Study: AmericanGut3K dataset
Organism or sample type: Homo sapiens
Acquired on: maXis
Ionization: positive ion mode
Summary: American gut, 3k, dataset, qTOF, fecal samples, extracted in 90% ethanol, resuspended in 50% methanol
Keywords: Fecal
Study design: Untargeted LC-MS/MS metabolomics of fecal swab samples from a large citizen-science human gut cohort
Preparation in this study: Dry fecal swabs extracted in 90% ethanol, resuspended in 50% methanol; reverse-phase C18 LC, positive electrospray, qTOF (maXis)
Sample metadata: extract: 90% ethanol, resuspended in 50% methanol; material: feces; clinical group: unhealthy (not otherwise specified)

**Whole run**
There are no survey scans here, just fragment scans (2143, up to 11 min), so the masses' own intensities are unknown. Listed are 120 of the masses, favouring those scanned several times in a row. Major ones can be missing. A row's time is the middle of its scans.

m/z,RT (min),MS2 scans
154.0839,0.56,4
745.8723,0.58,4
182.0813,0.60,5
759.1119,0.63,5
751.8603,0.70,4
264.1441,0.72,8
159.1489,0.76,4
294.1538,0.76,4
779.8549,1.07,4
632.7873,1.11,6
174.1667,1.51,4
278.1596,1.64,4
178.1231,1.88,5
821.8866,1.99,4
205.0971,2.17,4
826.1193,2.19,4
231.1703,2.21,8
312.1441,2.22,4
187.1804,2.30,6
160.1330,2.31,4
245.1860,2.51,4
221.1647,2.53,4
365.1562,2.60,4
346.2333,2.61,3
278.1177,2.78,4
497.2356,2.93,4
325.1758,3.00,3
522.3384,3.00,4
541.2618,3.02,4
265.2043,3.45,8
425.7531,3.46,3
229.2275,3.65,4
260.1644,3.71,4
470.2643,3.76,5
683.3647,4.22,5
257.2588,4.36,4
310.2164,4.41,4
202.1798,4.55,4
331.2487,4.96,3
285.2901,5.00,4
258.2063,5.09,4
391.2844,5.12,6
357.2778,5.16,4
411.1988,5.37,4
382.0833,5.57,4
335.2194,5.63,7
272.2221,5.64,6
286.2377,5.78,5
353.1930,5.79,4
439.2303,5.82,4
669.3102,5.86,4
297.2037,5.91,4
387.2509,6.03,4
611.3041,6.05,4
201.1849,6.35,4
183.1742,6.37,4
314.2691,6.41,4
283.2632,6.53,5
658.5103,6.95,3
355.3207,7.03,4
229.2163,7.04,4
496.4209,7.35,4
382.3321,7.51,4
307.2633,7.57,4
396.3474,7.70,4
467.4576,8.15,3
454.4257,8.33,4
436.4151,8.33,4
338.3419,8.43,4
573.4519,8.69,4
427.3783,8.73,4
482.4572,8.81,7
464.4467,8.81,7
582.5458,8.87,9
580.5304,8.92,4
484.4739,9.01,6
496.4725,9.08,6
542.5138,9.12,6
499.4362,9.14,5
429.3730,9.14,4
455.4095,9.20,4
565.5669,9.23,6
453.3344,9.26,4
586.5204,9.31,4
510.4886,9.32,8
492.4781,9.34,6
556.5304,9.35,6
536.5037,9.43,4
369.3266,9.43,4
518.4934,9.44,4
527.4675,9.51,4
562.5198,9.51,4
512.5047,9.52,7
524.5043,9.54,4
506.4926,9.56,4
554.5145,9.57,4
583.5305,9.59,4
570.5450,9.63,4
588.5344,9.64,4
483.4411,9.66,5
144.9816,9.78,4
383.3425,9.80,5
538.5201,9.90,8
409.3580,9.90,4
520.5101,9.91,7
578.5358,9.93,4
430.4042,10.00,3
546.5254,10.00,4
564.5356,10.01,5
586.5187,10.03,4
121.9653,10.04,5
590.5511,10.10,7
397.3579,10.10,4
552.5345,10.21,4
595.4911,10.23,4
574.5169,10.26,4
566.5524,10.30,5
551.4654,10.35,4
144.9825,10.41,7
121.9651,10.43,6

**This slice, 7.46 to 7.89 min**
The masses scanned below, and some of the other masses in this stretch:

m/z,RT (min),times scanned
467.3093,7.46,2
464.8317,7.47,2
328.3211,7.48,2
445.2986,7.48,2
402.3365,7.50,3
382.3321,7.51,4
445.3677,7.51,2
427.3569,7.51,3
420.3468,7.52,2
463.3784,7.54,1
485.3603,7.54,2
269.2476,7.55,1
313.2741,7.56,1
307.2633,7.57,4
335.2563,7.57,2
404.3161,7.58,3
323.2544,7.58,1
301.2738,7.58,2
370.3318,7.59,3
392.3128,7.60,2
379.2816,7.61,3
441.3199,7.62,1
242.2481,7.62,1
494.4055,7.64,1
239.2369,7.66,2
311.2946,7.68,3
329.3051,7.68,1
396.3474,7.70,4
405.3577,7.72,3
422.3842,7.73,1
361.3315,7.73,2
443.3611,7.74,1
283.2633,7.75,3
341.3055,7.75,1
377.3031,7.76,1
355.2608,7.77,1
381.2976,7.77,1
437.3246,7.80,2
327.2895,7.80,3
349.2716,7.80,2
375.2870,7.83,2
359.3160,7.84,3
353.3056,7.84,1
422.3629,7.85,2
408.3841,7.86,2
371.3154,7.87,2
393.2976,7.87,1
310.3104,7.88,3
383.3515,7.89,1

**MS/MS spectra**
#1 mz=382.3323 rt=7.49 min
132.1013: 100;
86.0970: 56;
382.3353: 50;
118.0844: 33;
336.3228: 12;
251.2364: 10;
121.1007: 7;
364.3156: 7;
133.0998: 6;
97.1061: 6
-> By mass alone: 132.1013 C6H14NO2+, 121.1007 C9H13+. No formula scored well. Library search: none.

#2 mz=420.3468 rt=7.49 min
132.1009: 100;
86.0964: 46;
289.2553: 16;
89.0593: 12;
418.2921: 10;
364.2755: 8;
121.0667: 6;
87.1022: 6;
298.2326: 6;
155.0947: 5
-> Likely formula C26H45NO3 ([M+H]+, ion C26H46NO3+).
Peak assignments:
m/z 86.0964 C5H12N+
m/z 132.1009 C6H14NO2+

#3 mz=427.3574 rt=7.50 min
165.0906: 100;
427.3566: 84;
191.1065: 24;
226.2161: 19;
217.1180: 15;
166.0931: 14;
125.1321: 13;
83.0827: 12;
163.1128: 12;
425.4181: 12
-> Likely formula C29H46O2 ([M+H]+, ion C29H47O2+). Likely class: Prenol lipids.
Ranked candidates for C29H46O2 [M+H]+:
CC(C)=CCCC(C)=CCCC(C)CCCC1(C)CCc2c(C)c(O)c(C)c(C)c2O1 (32%)
C=CC(C(C)CCC=C(C)CCCC(C)C)C1(C)CCc2c(C)c(O)c(C)c(C)c2O1 (6%)
Cc1c(C)c2c(c(C)c1O)CCC(C)(CCCC(C)CC=CC(C)C=CCC(C)C)O2 (5%)
CC(C)=CCCC(C)CCCC(C)=CCCC1(C)CCc2c(C)c(O)c(C)c(C)c2O1 (in silico) (3%)
something else (54%)
Peak assignments:
m/z 125.1321 C9H17+
m/z 165.0906 C10H13O2+
m/z 191.1065 C12H15O2+
m/z 427.3566 C29H47O2+ (precursor)

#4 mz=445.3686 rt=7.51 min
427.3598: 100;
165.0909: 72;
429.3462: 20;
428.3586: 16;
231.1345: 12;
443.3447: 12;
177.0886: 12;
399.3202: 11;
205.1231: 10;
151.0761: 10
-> Ion formula C29H49O3+; adduct and structure open. This scan alone may not settle the call.

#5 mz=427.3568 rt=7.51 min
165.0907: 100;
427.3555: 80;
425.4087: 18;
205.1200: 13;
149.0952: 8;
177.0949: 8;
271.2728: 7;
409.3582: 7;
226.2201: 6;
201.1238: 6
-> Likely formula C29H46O2 ([M+H]+, ion C29H47O2+). Likely class: Prenol lipids.
Ranked candidates for C29H46O2 [M+H]+:
CC(C)=CCCC(C)=CCCC(C)CCCC1(C)CCc2c(C)c(O)c(C)c(C)c2O1 (32%)
Cc1c(C)c2c(c(C)c1O)CCC(C)(CCCC(C)CC=CC(C)C=CCC(C)C)O2 (9%)
C=CC(C(C)CCC=C(C)CCCC(C)C)C1(C)CCc2c(C)c(O)c(C)c(C)c2O1 (9%)
something else (50%)
Peak assignments:
m/z 149.0952 C10H13O+
m/z 165.0907 C10H13O2+
m/z 427.3555 C29H47O2+ (precursor)

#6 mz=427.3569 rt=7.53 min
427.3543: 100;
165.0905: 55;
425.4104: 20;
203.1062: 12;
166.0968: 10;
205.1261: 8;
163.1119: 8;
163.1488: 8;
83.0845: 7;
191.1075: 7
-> Likely formula C29H46O2 ([M+H]+, ion C29H47O2+). Likely class: Prenol lipids.
Ranked candidates for C29H46O2 [M+H]+:
CC(C)=CCCC(C)=CCCC(C)CCCC1(C)CCc2c(C)c(O)c(C)c(C)c2O1 (24%)
Cc1c(C)c2c(c(C)c1O)CCC(C)(CCCC(C)CC=CC(C)C=CCC(C)C)O2 (12%)
C=CC(C(C)CCC=C(C)CCCC(C)C)C1(C)CCc2c(C)c(O)c(C)c(C)c2O1 (8%)
something else (56%)
Peak assignments:
m/z 83.0845 C6H11+
m/z 163.1119 C11H15O+
m/z 165.0905 C10H13O2+
m/z 203.1062 C13H15O2+
m/z 427.3543 C29H47O2+ (precursor)

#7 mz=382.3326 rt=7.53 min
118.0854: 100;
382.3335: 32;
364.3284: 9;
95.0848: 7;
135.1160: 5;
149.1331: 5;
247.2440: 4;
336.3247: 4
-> A weak lead: FA 18:1 amide of valine, C23H43NO3, [M+H]+. This scan alone may not settle the call.
Peak assignments:
m/z 95.0848 C7H11+
m/z 118.0854 C5H12NO2+
m/z 135.1160 C10H15+
m/z 336.3247 C22H42NO+ loss of CH2O2
m/z 382.3335 C23H44NO3+ (precursor)

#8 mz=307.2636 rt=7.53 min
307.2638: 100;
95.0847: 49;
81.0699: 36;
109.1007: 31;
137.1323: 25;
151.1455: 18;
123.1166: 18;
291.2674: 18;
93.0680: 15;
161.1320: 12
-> Ion formula C20H35O2+; adduct and structure open.
Peak assignments:
m/z 81.0699 C6H9+
m/z 95.0847 C7H11+
m/z 109.1007 C8H13+
m/z 123.1166 C9H15+
m/z 137.1323 C10H17+
m/z 161.1320 C12H17+
m/z 307.2638 C20H35O2+ (precursor)

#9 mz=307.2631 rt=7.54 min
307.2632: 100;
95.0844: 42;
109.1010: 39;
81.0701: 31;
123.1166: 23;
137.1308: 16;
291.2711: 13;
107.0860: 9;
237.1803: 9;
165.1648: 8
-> Ion formula C20H35O2+; adduct and structure open. This scan alone may not settle the call.
Peak assignments:
m/z 81.0701 C6H9+
m/z 95.0844 C7H11+
m/z 107.0860 C8H11+
m/z 109.1010 C8H13+
m/z 123.1166 C9H15+
m/z 307.2632 C20H35O2+ (precursor)

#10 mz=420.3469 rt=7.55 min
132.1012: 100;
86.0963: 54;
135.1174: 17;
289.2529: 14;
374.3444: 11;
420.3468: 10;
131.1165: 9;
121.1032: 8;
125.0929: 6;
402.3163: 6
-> Likely formula C26H45NO3 ([M+H]+, ion C26H46NO3+). Likely class: Carboxylic acids and derivatives.
Peak assignments:
m/z 86.0963 C5H12N+
m/z 132.1012 C6H14NO2+
m/z 135.1174 C10H15+
m/z 420.3468 C26H46NO3+ (precursor)

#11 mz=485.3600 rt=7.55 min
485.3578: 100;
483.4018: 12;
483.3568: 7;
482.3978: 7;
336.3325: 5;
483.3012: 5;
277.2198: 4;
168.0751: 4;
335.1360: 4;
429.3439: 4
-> Best ion formula, uncertain: C29H50NaO4+. Another ion of the same compound would help confirm this.

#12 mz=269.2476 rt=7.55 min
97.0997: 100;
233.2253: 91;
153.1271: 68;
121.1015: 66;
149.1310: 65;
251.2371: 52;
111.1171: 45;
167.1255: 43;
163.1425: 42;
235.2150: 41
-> Ion formula C17H33O2+; adduct and structure open.

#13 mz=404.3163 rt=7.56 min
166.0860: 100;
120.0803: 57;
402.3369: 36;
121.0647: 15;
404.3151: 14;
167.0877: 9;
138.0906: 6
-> [M+H]+ of C25H41NO3; a weak lead is Phe-C16:0, CCCCCCCCCCCCCCCC(=O)NC(Cc1ccccc1)C(=O)O or something close to it.
Peak assignments:
m/z 120.0803 C8H10N+
m/z 121.0647 C8H9O+
m/z 138.0906 C8H12NO+
m/z 166.0860 C9H12NO2+
m/z 404.3151 C25H42NO3+ (precursor)

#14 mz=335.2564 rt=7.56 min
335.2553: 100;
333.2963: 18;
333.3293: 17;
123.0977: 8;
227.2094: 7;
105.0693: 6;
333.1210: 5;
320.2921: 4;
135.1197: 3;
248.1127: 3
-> Best ion formula, uncertain: C19H36NaO3+. Another ion of the same compound would help confirm this.

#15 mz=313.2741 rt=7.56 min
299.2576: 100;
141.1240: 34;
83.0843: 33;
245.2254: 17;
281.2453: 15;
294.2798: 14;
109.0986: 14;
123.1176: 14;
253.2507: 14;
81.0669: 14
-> Best ion formula, uncertain: C19H37O3+.
Peak assignments:
m/z 83.0843 C6H11+
m/z 245.2254 C18H29+
m/z 299.2576 C18H35O3+ loss of CH2

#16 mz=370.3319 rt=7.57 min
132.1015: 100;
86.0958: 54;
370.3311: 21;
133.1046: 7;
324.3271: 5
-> Likely formula C22H43NO3 ([M+H]+, ion C22H44NO3+). Likely class: Carboxylic acids and derivatives.
Peak assignments:
m/z 86.0958 C5H12N+
m/z 132.1015 C6H14NO2+
m/z 370.3311 C22H44NO3+ (precursor)

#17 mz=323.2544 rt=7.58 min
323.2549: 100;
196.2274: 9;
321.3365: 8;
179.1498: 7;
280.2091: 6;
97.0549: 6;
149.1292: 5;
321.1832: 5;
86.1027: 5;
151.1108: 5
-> Ion formula C18H36NaO3+; adduct and structure open. Another ion of the same compound would help confirm this.

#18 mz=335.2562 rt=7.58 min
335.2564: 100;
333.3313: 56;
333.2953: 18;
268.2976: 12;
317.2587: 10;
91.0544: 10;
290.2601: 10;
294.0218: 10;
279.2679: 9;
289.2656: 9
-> Best ion formula, uncertain: C19H36NaO3+. Another ion of the same compound would help confirm this.

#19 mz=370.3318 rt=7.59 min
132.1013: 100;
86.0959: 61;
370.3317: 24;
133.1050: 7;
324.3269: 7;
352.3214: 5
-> Likely formula C22H43NO3 ([M+H]+, ion C22H44NO3+). Likely class: Carboxylic acids and derivatives.
Peak assignments:
m/z 86.0959 C5H12N+
m/z 132.1013 C6H14NO2+
m/z 370.3317 C22H44NO3+ (precursor)

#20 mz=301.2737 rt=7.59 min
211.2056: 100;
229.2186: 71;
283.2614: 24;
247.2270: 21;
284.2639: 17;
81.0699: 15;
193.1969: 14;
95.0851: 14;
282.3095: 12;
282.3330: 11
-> Likely formula C18H36O3 ([M+H]+, ion C18H37O3+). Likely class: Fatty Acyls.
Peak assignments:
m/z 81.0699 C6H9+
m/z 95.0851 C7H11+
m/z 211.2056 C14H27O+ loss of C4H10O2
m/z 247.2270 C14H31O3+ loss of C4H6

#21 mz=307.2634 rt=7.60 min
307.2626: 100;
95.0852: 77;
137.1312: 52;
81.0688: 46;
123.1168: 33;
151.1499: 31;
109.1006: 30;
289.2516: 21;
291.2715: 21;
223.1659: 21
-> Ion formula C20H35O2+; adduct and structure open.
Peak assignments:
m/z 81.0688 C6H9+
m/z 95.0852 C7H11+
m/z 109.1006 C8H13+
m/z 123.1168 C9H15+
m/z 137.1312 C10H17+
m/z 289.2516 C20H33O+ loss of H2O
m/z 307.2626 C20H35O2+ (precursor)

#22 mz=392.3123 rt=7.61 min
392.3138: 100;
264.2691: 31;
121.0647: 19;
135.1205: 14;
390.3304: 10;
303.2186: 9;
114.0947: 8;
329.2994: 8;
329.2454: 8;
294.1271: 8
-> Comes out with scan 16, and together they fit one molecule, C22H43NO3, as [M+H]+ there and [M+Na]+ here. The ion is then C22H43NNaO3+.

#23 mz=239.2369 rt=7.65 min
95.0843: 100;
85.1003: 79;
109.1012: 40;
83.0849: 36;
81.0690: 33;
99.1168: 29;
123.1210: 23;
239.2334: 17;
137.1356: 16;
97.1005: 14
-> Ion formula C16H31O+; adduct and structure open. May be an in-source fragment.
Peak assignments:
m/z 81.0690 C6H9+
m/z 83.0849 C6H11+
m/z 85.1003 C6H13+
m/z 95.0843 C7H11+
m/z 97.1005 C7H13+
m/z 99.1168 C7H15+
m/z 109.1012 C8H13+

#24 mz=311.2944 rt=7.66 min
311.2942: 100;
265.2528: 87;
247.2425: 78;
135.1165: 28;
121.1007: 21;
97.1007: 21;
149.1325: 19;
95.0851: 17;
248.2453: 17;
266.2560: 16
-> Ion formula C20H39O2+; adduct and structure open. Likely class: Fatty Acyls.
Peak assignments:
m/z 95.0851 C7H11+
m/z 97.1007 C7H13+
m/z 121.1007 C9H13+
m/z 135.1165 C10H15+
m/z 149.1325 C11H17+
m/z 265.2528 C18H33O+ loss of C2H6O
m/z 311.2942 C20H39O2+ (precursor)

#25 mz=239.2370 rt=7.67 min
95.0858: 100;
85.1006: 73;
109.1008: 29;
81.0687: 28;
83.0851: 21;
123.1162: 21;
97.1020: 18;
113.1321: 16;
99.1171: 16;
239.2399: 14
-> Ion formula C16H31O+; adduct and structure open. Likely class: Fatty Acyls.
Peak assignments:
m/z 81.0687 C6H9+
m/z 83.0851 C6H11+
m/z 85.1006 C6H13+
m/z 95.0858 C7H11+
m/z 99.1171 C7H15+
m/z 109.1008 C8H13+
m/z 113.1321 C8H17+
m/z 123.1162 C9H15+

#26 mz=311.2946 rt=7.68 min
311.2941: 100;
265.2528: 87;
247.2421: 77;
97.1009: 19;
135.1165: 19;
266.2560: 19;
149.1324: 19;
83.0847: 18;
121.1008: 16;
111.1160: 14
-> Likely formula C20H38O2 ([M+H]+, ion C20H39O2+).
Peak assignments:
m/z 83.0847 C6H11+
m/z 97.1009 C7H13+
m/z 111.1160 C8H15+
m/z 121.1008 C9H13+
m/z 135.1165 C10H15+
m/z 149.1324 C11H17+
m/z 247.2421 C18H31+
m/z 265.2528 C18H33O+ loss of C2H6O
m/z 311.2941 C20H39O2+ (precursor)

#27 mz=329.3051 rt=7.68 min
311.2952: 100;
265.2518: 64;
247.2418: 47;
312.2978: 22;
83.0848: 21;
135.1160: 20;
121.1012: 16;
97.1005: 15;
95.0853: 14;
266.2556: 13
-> Likely formula C20H40O3 ([M+H]+, ion C20H41O3+). Likely class: Fatty Acyls.
Ranked candidates for C20H40O3 [M+H]+:
ethyl 12-hydroxyoctadecanoate, CCCCCCC(O)CCCCCCCCCCC(=O)OCC (9%)
ethyl 10-hydroxyoctadecanoate, CCCCCCCCC(O)CCCCCCCCC(=O)OCC (7%)
ethyl 9-hydroxyoctadecanoate, CCCCCCCCCC(O)CCCCCCCC(=O)OCC (6%)
something else (78%)
Peak assignments:
m/z 83.0848 C6H11+
m/z 95.0853 C7H11+
m/z 97.1005 C7H13+
m/z 121.1012 C9H13+
m/z 135.1160 C10H15+
m/z 247.2418 C18H31+
m/z 265.2518 C18H33O+

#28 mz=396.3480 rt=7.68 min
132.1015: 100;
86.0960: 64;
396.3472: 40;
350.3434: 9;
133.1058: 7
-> [M+H]+ of FA 18:1 amide of leucine, C24H45NO3; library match, given at the level the spectrum supports. Compound class: N-acyl amide.
Peak assignments:
m/z 86.0960 C5H12N+
m/z 132.1015 C6H14NO2+
m/z 396.3472 C24H46NO3+ (precursor)

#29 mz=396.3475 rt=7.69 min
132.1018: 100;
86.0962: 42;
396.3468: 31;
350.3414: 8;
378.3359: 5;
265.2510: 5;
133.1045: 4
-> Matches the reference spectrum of FA 18:1 amide of leucine: C24H45NO3, ion [M+H]+.
Peak assignments:
m/z 86.0962 C5H12N+
m/z 132.1018 C6H14NO2+
m/z 265.2510 C18H33O+
m/z 350.3414 C23H44NO+ loss of CH2O2
m/z 396.3468 C24H46NO3+ (precursor)

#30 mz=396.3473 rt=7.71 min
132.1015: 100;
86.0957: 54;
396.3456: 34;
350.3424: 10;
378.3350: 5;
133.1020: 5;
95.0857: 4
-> FA 18:1 amide of leucine, C24H45NO3, [M+H]+ (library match). Belongs to N-acyl amide.
Peak assignments:
m/z 86.0957 C5H12N+
m/z 95.0857 C7H11+
m/z 132.1015 C6H14NO2+
m/z 396.3456 C24H46NO3+ (precursor)

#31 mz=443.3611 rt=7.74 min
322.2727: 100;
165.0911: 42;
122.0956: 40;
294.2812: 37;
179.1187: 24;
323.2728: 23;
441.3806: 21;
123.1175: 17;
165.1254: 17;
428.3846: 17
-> By mass alone: 122.0956 C8H12N+. No formula scored well. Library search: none.

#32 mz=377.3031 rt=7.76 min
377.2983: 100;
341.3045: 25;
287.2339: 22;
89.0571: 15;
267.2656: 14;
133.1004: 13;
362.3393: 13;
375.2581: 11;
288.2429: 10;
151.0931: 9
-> By mass alone: 133.1004 C10H13+. No formula scored well. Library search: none.

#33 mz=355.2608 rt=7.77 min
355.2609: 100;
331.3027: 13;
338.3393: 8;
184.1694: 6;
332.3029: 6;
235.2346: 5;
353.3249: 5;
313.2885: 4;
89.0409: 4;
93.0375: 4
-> Ion formula C22H36NaO2+; adduct and structure open. Another ion of the same compound would help confirm this.

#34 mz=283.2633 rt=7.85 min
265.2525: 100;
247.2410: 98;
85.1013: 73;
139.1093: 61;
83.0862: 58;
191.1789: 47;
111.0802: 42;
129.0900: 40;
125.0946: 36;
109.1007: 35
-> Ion formula C18H35O2+; adduct and structure open.
Peak assignments:
m/z 83.0862 C6H11+
m/z 85.1013 C6H13+
m/z 109.1007 C8H13+
m/z 111.0802 C7H11O+
m/z 129.0900 C7H13O2+
m/z 247.2410 C18H31+ loss of 2 H2O
m/z 265.2525 C18H33O+ loss of H2O

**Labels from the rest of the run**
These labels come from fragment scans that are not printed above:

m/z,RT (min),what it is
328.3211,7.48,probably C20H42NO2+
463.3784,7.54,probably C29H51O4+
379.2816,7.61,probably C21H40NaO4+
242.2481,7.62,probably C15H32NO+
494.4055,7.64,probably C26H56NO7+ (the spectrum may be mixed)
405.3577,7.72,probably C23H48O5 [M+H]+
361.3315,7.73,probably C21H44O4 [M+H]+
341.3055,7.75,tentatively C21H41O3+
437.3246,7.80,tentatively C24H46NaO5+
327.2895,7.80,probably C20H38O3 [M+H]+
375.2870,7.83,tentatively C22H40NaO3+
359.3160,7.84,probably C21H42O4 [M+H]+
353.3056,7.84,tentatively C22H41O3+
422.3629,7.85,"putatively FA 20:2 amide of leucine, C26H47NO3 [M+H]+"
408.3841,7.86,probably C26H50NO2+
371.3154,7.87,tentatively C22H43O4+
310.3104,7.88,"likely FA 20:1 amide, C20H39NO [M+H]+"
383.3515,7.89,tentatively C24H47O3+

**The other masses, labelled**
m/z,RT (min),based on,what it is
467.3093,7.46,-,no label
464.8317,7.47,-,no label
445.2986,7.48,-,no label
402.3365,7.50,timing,probably [M+H-H2O]+ of the molecule that gives 420.3468 (C26H45NO3)
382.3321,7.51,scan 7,"tentatively FA 18:1 amide of valine, C23H43NO3 [M+H]+"
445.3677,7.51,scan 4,probably C29H49O3+
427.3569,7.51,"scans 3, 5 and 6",probably C29H46O2 [M+H]+
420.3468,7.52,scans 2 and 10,probably C26H45NO3 [M+H]+
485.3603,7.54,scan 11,tentatively C29H50NaO4+
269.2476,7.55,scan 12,probably C17H33O2+
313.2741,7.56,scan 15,tentatively C19H37O3+
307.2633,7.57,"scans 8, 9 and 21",C20H35O2+
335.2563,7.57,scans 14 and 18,tentatively C19H36NaO3+
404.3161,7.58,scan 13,"tentatively Phe-C16:0 or an isomer, C25H41NO3 [M+H]+"
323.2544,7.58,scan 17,probably C18H36NaO3+
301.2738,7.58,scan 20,probably C18H36O3 [M+H]+
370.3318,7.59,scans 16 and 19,probably C22H43NO3 [M+H]+
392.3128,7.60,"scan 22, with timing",probably [M+Na]+ of the molecule that gives 370.3318 (C22H43NO3)
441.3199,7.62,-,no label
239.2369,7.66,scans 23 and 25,probably C16H31O+
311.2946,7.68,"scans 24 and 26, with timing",probably [M+H-H2O]+ of the molecule that gives 329.3051 (C20H40O3)
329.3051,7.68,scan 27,probably C20H40O3 [M+H]+
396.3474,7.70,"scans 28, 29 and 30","putatively FA 18:1 amide of leucine, C24H45NO3 [M+H]+"
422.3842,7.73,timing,probably [M+NH4]+ of the molecule that gives 405.3577 (C23H48O5)
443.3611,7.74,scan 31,no label
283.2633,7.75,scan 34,C18H35O2+
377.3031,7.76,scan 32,no label
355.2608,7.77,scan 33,probably C22H36NaO2+
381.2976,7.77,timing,probably [M+Na]+ of the molecule that gives 359.3160 (C21H42O4)
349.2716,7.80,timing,probably [M+Na]+ of the molecule that gives 327.2895 (C20H38O3)
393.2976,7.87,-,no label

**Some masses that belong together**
- At 7.52 min, 2 masses probably come from one molecule, C26H45NO3: 420.3468 [M+H]+ and 402.3365 [M+H-H2O]+.
- At 7.59 min, 2 masses probably come from one molecule, C22H43NO3: 370.3318 [M+H]+ and 392.3128 [M+Na]+.
- At 7.68 min, 2 masses probably come from one molecule, C20H40O3: 329.3051 [M+H]+ and 311.2946 [M+H-H2O]+.
- At 7.72 min, 2 masses probably come from one molecule, C23H48O5: 405.3577 [M+H]+ and 422.3842 [M+NH4]+.
- At 7.80 min, 2 masses probably come from one molecule, C20H38O3: 327.2895 [M+H]+ and 349.2716 [M+Na]+.
- At 7.84 min, 2 masses probably come from one molecule, C21H42O4: 359.3160 [M+H]+ and 381.2976 [M+Na]+.